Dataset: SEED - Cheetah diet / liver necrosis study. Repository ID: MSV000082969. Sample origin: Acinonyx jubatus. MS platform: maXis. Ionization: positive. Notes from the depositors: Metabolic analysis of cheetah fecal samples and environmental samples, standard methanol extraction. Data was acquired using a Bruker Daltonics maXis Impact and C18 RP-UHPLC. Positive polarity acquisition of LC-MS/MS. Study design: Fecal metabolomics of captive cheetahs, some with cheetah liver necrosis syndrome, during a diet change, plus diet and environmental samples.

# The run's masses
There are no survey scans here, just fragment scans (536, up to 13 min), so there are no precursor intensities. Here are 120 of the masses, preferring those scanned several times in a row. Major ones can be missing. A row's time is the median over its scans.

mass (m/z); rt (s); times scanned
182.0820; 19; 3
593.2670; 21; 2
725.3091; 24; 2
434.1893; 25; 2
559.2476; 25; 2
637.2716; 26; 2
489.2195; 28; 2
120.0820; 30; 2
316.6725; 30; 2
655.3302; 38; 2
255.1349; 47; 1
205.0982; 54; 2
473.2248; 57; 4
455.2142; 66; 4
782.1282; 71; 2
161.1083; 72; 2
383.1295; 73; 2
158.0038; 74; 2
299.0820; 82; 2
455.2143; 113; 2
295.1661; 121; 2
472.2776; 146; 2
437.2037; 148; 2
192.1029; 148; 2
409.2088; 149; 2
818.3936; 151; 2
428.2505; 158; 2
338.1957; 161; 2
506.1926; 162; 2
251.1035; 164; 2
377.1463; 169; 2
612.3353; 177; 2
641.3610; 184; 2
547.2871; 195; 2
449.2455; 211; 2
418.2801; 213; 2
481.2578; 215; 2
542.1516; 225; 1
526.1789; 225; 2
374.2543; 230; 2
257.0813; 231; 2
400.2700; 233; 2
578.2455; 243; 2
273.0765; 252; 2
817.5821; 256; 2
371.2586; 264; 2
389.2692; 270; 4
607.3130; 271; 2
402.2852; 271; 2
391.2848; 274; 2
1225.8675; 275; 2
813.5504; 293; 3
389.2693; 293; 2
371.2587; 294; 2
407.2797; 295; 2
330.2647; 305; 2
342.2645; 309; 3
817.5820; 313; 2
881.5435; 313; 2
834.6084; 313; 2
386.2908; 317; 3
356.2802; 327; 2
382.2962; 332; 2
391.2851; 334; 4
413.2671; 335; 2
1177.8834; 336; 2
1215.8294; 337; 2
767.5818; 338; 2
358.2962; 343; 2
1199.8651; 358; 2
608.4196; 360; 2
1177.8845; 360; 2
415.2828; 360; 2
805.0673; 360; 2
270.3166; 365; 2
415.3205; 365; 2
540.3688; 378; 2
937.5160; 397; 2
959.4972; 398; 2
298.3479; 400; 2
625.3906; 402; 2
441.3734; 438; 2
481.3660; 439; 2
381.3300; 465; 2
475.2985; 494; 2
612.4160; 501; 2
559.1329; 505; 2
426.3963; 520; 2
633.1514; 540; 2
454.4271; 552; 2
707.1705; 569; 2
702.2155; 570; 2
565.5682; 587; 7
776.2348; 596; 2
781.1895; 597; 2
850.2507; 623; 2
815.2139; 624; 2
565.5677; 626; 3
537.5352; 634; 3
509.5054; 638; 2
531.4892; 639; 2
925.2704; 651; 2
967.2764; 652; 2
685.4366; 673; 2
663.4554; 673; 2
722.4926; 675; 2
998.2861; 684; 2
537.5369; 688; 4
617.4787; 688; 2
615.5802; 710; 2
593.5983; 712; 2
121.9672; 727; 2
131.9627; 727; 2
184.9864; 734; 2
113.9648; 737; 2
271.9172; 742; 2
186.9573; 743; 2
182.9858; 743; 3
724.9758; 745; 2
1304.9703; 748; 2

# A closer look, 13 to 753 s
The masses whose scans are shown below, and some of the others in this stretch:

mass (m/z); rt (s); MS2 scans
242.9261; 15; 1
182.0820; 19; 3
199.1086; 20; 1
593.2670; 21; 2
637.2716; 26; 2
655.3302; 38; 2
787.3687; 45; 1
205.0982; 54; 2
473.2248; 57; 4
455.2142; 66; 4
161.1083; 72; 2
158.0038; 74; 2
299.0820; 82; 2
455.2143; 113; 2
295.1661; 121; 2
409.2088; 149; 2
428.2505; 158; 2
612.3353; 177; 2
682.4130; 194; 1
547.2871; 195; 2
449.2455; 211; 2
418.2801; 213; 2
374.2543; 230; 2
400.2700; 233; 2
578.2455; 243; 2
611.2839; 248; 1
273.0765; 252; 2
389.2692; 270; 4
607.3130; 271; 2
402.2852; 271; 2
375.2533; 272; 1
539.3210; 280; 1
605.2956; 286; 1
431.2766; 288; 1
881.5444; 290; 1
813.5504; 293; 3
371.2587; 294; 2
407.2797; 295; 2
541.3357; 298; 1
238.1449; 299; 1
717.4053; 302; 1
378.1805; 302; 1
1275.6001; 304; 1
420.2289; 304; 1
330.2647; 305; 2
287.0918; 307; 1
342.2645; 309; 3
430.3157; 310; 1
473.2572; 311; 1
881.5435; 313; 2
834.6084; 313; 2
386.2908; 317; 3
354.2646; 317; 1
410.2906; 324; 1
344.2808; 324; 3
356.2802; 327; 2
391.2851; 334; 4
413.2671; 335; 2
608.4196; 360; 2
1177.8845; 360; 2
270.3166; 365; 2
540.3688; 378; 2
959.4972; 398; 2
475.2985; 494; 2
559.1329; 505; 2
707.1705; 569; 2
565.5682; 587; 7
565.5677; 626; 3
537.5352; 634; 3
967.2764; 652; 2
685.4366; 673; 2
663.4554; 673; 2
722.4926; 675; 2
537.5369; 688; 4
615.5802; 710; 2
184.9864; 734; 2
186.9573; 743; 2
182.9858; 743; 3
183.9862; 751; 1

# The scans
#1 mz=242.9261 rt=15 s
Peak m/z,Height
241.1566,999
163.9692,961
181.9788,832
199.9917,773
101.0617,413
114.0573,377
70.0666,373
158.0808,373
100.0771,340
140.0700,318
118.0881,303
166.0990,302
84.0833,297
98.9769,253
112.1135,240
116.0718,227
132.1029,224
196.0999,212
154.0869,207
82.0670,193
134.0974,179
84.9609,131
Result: No confident formula. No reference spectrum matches.

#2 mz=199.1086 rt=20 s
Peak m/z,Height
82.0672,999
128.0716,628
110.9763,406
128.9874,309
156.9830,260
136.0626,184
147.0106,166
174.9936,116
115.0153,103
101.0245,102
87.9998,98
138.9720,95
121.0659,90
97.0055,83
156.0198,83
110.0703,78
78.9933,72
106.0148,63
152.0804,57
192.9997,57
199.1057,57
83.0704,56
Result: Fragments with one fitting formula: 128.0716 C6H10NO2+, 121.0659 C8H9O+, 101.0245 C4H5O3+. No confident formula. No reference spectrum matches.

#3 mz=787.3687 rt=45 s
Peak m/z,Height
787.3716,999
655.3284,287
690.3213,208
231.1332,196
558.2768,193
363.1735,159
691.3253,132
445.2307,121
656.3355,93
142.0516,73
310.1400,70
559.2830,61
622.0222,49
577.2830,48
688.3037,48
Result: Precursor loses C5H8O4 to 655.3284. Fragments with one fitting formula: 142.0516 C6H8NO3+. No confident formula. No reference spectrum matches.

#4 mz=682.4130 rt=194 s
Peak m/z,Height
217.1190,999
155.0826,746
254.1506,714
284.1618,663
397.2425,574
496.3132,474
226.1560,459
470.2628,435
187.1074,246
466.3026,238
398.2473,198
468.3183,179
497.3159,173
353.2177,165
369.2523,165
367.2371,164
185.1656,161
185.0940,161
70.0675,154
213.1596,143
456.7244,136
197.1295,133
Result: C32H56N7O9+; most likely C32H55N7O9 as [M+H]+. No structure assigned.
Fragment ions:
- 155.0826 C7H11N2O2+
- 185.0940 C8H13N2O3+
- 185.1656 C10H21N2O+
- 197.1295 C10H17N2O2+
- 217.1190 C9H17N2O4+
- 226.1560 C11H20N3O2+
- 254.1506 C12H20N3O3+
- 284.1618 C13H22N3O4+
- 367.2371 C18H31N4O4+
- 397.2425 C14H33N6O7+
- 470.2628 C21H36N5O7+
- 496.3132 C19H42N7O8+

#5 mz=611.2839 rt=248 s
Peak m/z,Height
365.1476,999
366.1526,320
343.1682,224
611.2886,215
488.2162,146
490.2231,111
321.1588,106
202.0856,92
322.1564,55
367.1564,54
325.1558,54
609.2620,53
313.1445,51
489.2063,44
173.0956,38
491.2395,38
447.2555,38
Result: C33H40N4NaO6+; most likely C33H40N4O6 as [M+Na]+. No structure assigned. Likely class: Tetrapyrroles and derivatives.
Fragment ions:
- 202.0856 C10H13NNaO2+
- 322.1564 C19H20N3O2+
- 365.1476 C16H21N4O6+
- 490.2231 C27H33NNaO6+
- 611.2886 C33H40N4NaO6+ precursor
Structure candidates for C33H40N4O6 [M+Na]+, most likely first:
- C=CC1=C(C)C(Cc2[nH]c(Cc3[nH]c(CC4NC(=O)C(C)=C4C=C)c(C)c3CCC(=O)O)c(CCC(=O)O)c2C)NC1=O, p=0.46
- C=CC1=C(C)C(Cc2[nH]c(Cc3[nH]c(CC4NC(=O)C(C=C)=C4C)c(C)c3CCC(=O)O)c(CCC(=O)O)c2C)NC1=O (in silico), p=0.04
- none of these, p=0.50

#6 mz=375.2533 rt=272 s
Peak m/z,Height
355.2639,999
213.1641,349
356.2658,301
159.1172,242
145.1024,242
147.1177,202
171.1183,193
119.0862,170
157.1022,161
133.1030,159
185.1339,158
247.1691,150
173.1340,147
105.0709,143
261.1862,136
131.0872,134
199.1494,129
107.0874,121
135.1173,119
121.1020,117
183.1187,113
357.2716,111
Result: Composition C23H35O4+; not identified further. Likely class: Steroids and steroid derivatives.
Fragment ions:
- 105.0709 C8H9+
- 119.0862 C9H11+
- 121.1020 C9H13+
- 131.0872 C10H11+
- 135.1173 C10H15+
- 145.1024 C11H13+
- 147.1177 C11H15+
- 157.1022 C12H13+
- 159.1172 C12H15+
- 171.1183 C13H15+
- 173.1340 C13H17+
- 183.1187 C14H15+
- 185.1339 C14H17+
- 199.1494 C15H19+
- 261.1862 C17H25O2+
Structure candidates, most likely first:
- CC(CC(=O)O)C1C(O)CC2C3C(O)CC4CC(O)CCC4(C)C3CC(O)C21C as [M+H-2H2O]+ (in silico), p=0.08
- CC(CC(=O)O)C1CCC2C3C(O)CC4CC(=O)CCC4(C)C3CC(O)C12C as [M+H-H2O]+, p=0.07
- CC(CC(=O)O)C1CCC2C3C(O)CC4CC(O)CC(O)C4(C)C3CC(O)C12C as [M+H-2H2O]+ (in silico), p=0.06
- none of these, p=0.79

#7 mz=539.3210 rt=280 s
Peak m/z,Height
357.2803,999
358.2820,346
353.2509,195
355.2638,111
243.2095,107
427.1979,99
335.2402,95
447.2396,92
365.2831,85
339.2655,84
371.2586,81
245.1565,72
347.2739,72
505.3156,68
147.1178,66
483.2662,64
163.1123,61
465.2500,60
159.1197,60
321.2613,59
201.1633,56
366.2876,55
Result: Composition C29H47O9+; not identified further. Likely class: Steroids and steroid derivatives.
Fragment ions:
- 147.1178 C11H15+
- 163.1123 C11H15O+
- 347.2739 C26H35+
- 355.2638 C24H35O2+
- 357.2803 C24H37O2+
- 427.1979 C21H31O9+
- 465.2500 C25H37O8+ loss of C4H10O

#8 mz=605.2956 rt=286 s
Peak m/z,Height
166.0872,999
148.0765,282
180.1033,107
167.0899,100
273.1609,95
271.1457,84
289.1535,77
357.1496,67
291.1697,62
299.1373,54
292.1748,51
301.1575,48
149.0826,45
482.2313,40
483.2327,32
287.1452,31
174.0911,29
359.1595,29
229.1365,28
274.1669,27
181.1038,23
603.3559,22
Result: C33H41N4O7+; most likely C33H40N4O7 as [M+H]+. No structure assigned.
Fragment ions:
- 148.0765 C9H10NO+
- 166.0872 C9H12NO2+
- 180.1033 C10H14NO2+
- 271.1457 C16H19N2O2+
- 273.1609 C16H21N2O2+
- 289.1535 C11H21N4O5+
- 299.1373 C12H19N4O5+
- 301.1575 C17H21N2O3+
- 482.2313 C26H32N3O6+

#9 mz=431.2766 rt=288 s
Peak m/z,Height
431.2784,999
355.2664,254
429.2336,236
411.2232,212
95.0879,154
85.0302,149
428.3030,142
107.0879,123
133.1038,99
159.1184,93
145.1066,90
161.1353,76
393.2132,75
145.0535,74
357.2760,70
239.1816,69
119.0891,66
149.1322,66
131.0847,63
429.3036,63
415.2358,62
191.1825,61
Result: Tentative composition C24H40NaO5+.

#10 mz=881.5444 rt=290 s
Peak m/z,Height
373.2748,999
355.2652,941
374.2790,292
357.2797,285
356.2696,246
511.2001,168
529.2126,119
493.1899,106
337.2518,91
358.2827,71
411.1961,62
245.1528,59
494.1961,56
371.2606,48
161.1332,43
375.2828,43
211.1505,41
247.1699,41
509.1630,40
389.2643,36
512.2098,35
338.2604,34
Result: Tentative composition C49H78NaO12+. Another ion of the same compound would help confirm this.
Fragment ions:
- 161.1332 C12H17+
- 211.1505 C16H19+
- 245.1528 C14H22NaO2+
- 247.1699 C16H23O2+
- 337.2518 C22H34NaO+
- 355.2652 C24H35O2+
- 371.2606 C24H35O3+
- 529.2126 C28H33O10+

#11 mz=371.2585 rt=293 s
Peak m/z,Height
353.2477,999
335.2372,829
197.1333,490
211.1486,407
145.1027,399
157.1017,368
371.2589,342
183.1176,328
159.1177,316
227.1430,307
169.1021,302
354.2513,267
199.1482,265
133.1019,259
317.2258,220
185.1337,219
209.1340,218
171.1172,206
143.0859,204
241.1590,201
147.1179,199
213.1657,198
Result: Composition C24H35O3+; not identified further. Likely class: Steroids and steroid derivatives. May be an in-source fragment.
Fragment ions:
- 133.1019 C10H13+
- 143.0859 C11H11+
- 145.1027 C11H13+
- 147.1179 C11H15+
- 157.1017 C12H13+
- 159.1177 C12H15+
- 169.1021 C13H13+
- 171.1172 C13H15+
- 183.1176 C14H15+
- 185.1337 C14H17+
- 197.1333 C15H17+
- 209.1340 C16H17+
- 211.1486 C16H19+
- 213.1657 C16H21+
- 371.2589 C24H35O3+ precursor

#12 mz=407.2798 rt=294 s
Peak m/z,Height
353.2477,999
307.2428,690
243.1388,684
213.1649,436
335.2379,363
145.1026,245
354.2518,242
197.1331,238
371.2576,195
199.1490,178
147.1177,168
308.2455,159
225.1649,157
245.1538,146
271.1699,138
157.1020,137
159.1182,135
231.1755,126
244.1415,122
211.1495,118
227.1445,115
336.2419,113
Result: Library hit: 3-alpha-7-beta-12-keto; C24H38O5; [M+H]+; CC(CCC(=O)O)C1CCC2C3C(O)CC4CC(O)CCC4(C)C3CC(=O)C12C. Isomers are not excluded. Compound class: Lipids and lipid-like molecules / Steroids and steroid derivatives.
Fragment ions:
- 145.1026 C11H13+
- 147.1177 C11H15+
- 157.1020 C12H13+
- 159.1182 C12H15+
- 197.1331 C15H17+
- 199.1490 C15H19+
- 211.1495 C16H19+
- 213.1649 C16H21+
- 231.1755 C16H23O+
- 307.2428 C23H31+
- 335.2379 C24H31O+

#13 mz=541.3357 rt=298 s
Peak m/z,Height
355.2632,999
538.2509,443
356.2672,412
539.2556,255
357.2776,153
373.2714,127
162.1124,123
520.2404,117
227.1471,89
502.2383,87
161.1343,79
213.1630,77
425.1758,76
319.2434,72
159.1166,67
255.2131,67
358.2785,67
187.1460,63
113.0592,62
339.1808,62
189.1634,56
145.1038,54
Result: Tentative composition C29H49O9+. A better scan would help confirm this. Much of the strong signal is not assigned to this ion.

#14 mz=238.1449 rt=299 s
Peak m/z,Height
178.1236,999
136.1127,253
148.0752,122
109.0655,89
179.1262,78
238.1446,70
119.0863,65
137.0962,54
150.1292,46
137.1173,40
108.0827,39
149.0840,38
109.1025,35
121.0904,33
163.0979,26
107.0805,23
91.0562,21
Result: C13H20NO3+; most likely C13H19NO3 as [M+H]+. No structure assigned.
Fragment ions:
- 109.0655 C7H9O+
- 119.0863 C9H11+
- 136.1127 C9H14N+
- 137.0962 C9H13O+
- 150.1292 C10H16N+ loss of C3H4O3
- 178.1236 C11H16NO+ loss of C2H4O2
- 238.1446 C13H20NO3+ precursor

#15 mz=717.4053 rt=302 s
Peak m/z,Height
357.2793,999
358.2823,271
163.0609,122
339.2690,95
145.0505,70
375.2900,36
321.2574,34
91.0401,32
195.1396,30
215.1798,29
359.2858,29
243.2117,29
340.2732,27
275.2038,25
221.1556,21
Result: Tentative composition C36H61O14+. Another ion of the same compound would help confirm this.

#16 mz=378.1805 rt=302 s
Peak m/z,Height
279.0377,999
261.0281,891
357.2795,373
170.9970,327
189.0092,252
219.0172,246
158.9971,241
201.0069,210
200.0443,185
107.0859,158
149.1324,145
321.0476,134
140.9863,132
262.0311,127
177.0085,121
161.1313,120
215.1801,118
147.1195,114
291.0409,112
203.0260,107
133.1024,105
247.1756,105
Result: Fragments with one fitting formula: 133.1024 C10H13+, 107.0859 C8H11+. No confident formula. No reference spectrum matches.

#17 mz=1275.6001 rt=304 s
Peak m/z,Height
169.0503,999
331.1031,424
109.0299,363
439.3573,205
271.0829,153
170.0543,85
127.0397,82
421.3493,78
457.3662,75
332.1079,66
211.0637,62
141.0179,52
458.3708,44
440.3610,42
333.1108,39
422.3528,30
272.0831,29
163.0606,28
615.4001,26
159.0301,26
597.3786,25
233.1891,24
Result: Likely Soyasaponin Af, CC(=O)OCC1OC(OC2C(O)COC(OC3C(O)C(C)(C)CC4C5=CCC6C7(C)CCC(OC8OC(C(=O)O)C(O)C(O)C8OC8OC(CO)C(O)C(O)C8O)C(C)(CO)C7CCC6(C)C5(C)CCC43C)C2O)C(OC(C)=O)C(OC(C)=O)C1OC(C)=O or a close isomer (C61H94O28, [M+H]+). Likely class: Organooxygen compounds.
Fragment ions:
- 109.0299 C6H5O2+
- 127.0397 C6H7O3+
- 169.0503 C8H9O4+
- 271.0829 C12H15O7+
- 331.1031 C14H19O9+
- 421.3493 C30H45O+

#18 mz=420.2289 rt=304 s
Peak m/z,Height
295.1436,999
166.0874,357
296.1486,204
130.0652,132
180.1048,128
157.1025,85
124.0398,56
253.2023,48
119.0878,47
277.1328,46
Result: Tentative composition C25H30N3O3+. Another ion of the same compound would help confirm this.

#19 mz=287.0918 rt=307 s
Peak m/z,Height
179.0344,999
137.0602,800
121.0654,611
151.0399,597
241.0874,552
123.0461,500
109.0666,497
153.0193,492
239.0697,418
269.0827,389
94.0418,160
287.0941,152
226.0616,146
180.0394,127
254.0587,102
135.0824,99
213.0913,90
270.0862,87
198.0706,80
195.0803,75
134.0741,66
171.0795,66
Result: C16H15O5+; most likely C16H14O5 as [M+H]+. No structure assigned.
Fragment ions:
- 94.0418 C6H6O+•
- 121.0654 C8H9O+
- 137.0602 C8H9O2+
- 151.0399 C8H7O3+
- 153.0193 C7H5O4+
- 179.0344 C9H7O4+
- 213.0913 C14H13O2+ loss of C2H2O3
- 241.0874 C15H13O3+ loss of CH2O2
- 254.0587 C15H10O4+•
- 269.0827 C16H13O4+ loss of H2O
- 287.0941 C16H15O5+ precursor
Structure candidates for C16H14O5 [M+H]+, most likely first:
- 2,3-dihydrobiochanin A, COc1ccc(C2COc3cc(O)cc(O)c3C2=O)cc1, p=0.47
- none of these, p=0.53

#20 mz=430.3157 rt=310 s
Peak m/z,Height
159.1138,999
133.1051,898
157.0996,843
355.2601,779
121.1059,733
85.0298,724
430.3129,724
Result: Composition C23H44NO6+; not identified further. A better scan would help confirm this.

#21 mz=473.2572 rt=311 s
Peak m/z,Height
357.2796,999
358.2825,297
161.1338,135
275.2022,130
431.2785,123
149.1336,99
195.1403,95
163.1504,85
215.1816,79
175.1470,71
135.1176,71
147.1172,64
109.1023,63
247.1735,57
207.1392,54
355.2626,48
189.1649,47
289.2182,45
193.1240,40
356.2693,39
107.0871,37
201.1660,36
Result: Composition C24H41O7S+; not identified further.

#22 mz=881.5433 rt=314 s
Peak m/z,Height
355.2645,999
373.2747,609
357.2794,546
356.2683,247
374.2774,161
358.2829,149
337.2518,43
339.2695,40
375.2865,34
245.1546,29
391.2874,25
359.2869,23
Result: Tentative composition C49H78NaO12+. Another ion of the same compound would help confirm this.
Fragment ions:
- 337.2518 C22H34NaO+

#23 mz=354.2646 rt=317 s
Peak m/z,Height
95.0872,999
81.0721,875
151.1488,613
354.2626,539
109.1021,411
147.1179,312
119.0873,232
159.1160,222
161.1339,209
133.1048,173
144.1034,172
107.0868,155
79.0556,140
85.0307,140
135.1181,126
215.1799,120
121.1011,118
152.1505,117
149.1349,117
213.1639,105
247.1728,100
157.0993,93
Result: Fragments with one fitting formula: 161.1339 C12H17+, 151.1488 C11H19+, 147.1179 C11H15+, 144.1034 C7H14NO2+, 135.1181 C10H15+, 109.1021 C8H13+, 107.0868 C8H11+. No confident formula. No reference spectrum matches.

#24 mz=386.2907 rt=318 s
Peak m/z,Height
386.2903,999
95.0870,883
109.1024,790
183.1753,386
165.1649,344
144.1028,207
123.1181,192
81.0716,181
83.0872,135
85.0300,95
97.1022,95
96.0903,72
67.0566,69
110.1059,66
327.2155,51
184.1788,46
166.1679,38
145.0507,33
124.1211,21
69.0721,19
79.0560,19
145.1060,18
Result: Tentative composition C21H40NO5+. Another ion of the same compound would help confirm this.
Fragment ions:
- 95.0870 C7H11+
- 97.1022 C7H13+
- 109.1024 C8H13+
- 123.1181 C9H15+
- 144.1028 C7H14NO2+
- 165.1649 C12H21+
- 183.1753 C12H23O+
- 386.2903 C21H40NO5+ precursor

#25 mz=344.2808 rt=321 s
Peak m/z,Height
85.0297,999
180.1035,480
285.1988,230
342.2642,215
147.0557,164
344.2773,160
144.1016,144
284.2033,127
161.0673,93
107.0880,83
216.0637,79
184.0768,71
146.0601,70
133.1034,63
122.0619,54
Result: Composition C19H38NO4+; not identified further. Likely class: Fatty Acyls.
Fragment ions:
- 85.0297 C4H5O2+
- 180.1035 C10H14NO2+

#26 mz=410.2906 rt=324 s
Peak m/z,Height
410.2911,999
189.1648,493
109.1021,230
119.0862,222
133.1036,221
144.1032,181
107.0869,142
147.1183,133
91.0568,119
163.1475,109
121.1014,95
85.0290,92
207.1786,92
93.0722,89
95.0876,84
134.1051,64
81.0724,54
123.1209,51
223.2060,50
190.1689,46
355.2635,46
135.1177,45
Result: C23H40NO5+; most likely C23H39NO5 as [M+H]+. No structure assigned.
Fragment ions:
- 85.0290 C4H5O2+
- 107.0869 C8H11+
- 109.1021 C8H13+
- 119.0862 C9H11+
- 121.1014 C9H13+
- 135.1177 C10H15+
- 144.1032 C7H14NO2+
- 147.1183 C11H15+
- 189.1648 C14H21+
- 223.2060 C15H27O+
- 410.2911 C23H40NO5+ precursor

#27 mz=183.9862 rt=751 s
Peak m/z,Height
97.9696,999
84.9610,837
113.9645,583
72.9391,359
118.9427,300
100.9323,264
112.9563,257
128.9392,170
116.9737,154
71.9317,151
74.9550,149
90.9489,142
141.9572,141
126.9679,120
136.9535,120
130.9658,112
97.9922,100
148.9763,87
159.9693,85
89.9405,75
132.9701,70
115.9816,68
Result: Reads as inorganic or metal-containing ion.

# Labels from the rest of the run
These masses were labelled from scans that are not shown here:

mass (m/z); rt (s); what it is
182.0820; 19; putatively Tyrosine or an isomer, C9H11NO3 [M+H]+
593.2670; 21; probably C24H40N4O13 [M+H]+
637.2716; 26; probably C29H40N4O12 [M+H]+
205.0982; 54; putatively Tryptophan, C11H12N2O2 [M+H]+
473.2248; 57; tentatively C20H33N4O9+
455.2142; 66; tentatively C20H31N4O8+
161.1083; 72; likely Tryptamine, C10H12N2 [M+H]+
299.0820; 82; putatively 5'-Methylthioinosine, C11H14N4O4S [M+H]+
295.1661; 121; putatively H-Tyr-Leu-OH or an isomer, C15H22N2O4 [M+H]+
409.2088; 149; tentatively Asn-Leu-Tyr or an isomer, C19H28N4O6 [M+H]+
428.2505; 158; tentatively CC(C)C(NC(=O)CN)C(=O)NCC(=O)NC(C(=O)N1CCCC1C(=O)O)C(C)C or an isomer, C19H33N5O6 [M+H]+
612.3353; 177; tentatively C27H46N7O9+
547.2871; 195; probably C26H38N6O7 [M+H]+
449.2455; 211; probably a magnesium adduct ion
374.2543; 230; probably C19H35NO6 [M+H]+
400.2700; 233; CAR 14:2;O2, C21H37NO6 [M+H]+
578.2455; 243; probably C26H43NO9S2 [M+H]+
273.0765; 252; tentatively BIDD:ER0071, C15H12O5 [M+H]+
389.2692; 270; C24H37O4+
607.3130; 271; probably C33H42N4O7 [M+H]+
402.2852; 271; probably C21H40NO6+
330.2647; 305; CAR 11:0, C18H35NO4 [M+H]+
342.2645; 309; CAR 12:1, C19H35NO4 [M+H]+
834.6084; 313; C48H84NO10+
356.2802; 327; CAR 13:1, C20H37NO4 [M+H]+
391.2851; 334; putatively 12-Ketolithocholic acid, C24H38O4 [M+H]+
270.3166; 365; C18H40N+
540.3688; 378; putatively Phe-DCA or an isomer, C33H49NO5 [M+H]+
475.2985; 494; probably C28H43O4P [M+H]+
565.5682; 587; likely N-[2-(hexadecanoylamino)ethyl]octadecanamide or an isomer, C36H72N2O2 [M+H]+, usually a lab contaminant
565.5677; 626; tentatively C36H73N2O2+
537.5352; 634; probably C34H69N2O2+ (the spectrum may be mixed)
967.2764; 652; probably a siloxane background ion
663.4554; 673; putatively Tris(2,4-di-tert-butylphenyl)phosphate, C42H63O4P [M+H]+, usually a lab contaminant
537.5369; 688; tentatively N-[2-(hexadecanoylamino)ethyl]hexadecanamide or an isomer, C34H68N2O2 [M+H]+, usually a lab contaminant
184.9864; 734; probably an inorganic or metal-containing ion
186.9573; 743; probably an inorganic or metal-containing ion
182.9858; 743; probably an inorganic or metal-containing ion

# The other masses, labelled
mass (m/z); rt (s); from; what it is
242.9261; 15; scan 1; unlabelled
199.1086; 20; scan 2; unlabelled
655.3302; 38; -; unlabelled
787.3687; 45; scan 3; unlabelled
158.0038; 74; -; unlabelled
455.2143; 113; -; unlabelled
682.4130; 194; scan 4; probably C32H55N7O9 [M+H]+
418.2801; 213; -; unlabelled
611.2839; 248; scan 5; probably C33H40N4O6 [M+Na]+
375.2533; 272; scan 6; C23H35O4+
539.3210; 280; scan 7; C29H47O9+
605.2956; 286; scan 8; probably C33H40N4O7 [M+H]+
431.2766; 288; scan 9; tentatively C24H40NaO5+
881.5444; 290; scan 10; tentatively C49H78NaO12+
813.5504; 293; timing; probably [2M+H]+ of the molecule that gives 407.2797 (putatively 3-alpha-7-beta-12-keto)
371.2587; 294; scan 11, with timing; probably [M+H-2H2O]+ of the molecule that gives 407.2797 (putatively 3-alpha-7-beta-12-keto)
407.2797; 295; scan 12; putatively 3-alpha-7-beta-12-keto, C24H38O5 [M+H]+
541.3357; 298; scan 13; tentatively C29H49O9+ (the spectrum may be mixed)
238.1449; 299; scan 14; probably C13H19NO3 [M+H]+
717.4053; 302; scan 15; tentatively C36H61O14+
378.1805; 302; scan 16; unlabelled
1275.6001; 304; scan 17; likely Soyasaponin Af or an isomer, C61H94O28 [M+H]+
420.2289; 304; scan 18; tentatively C25H30N3O3+
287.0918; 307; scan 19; probably C16H14O5 [M+H]+
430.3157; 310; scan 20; probably C23H44NO6+
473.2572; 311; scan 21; probably C24H41O7S+
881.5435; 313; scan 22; tentatively C49H78NaO12+
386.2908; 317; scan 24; tentatively C21H40NO5+
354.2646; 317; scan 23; unlabelled
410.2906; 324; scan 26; probably C23H39NO5 [M+H]+
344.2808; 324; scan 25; C19H38NO4+
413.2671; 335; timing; probably [M+Na]+ of the molecule that gives 391.2851 (putatively 12-Ketolithocholic acid)
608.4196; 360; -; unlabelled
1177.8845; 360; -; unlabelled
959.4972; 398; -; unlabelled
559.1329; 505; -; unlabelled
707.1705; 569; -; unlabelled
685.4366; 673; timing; probably [M+Na]+ of the molecule that gives 663.4554 (putatively Tris(2,4-di-tert-butylphenyl)phosphate), usually a lab contaminant
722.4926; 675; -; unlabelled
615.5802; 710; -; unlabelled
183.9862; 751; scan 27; probably an inorganic or metal-containing ion

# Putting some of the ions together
- At 295 s, 3 masses probably come from one molecule, putatively 3-alpha-7-beta-12-keto (C24H38O5): 407.2797 [M+H]+, 371.2587 [M+H-2H2O]+ and 813.5504 [2M+H]+.
- At 334 s, 2 masses probably come from one molecule, putatively 12-Ketolithocholic acid (C24H38O4): 391.2851 [M+H]+ and 413.2671 [M+Na]+.
- At 673 s, 2 masses probably come from one molecule, putatively Tris(2,4-di-tert-butylphenyl)phosphate (C42H63O4P), usually a lab contaminant: 663.4554 [M+H]+ and 685.4366 [M+Na]+.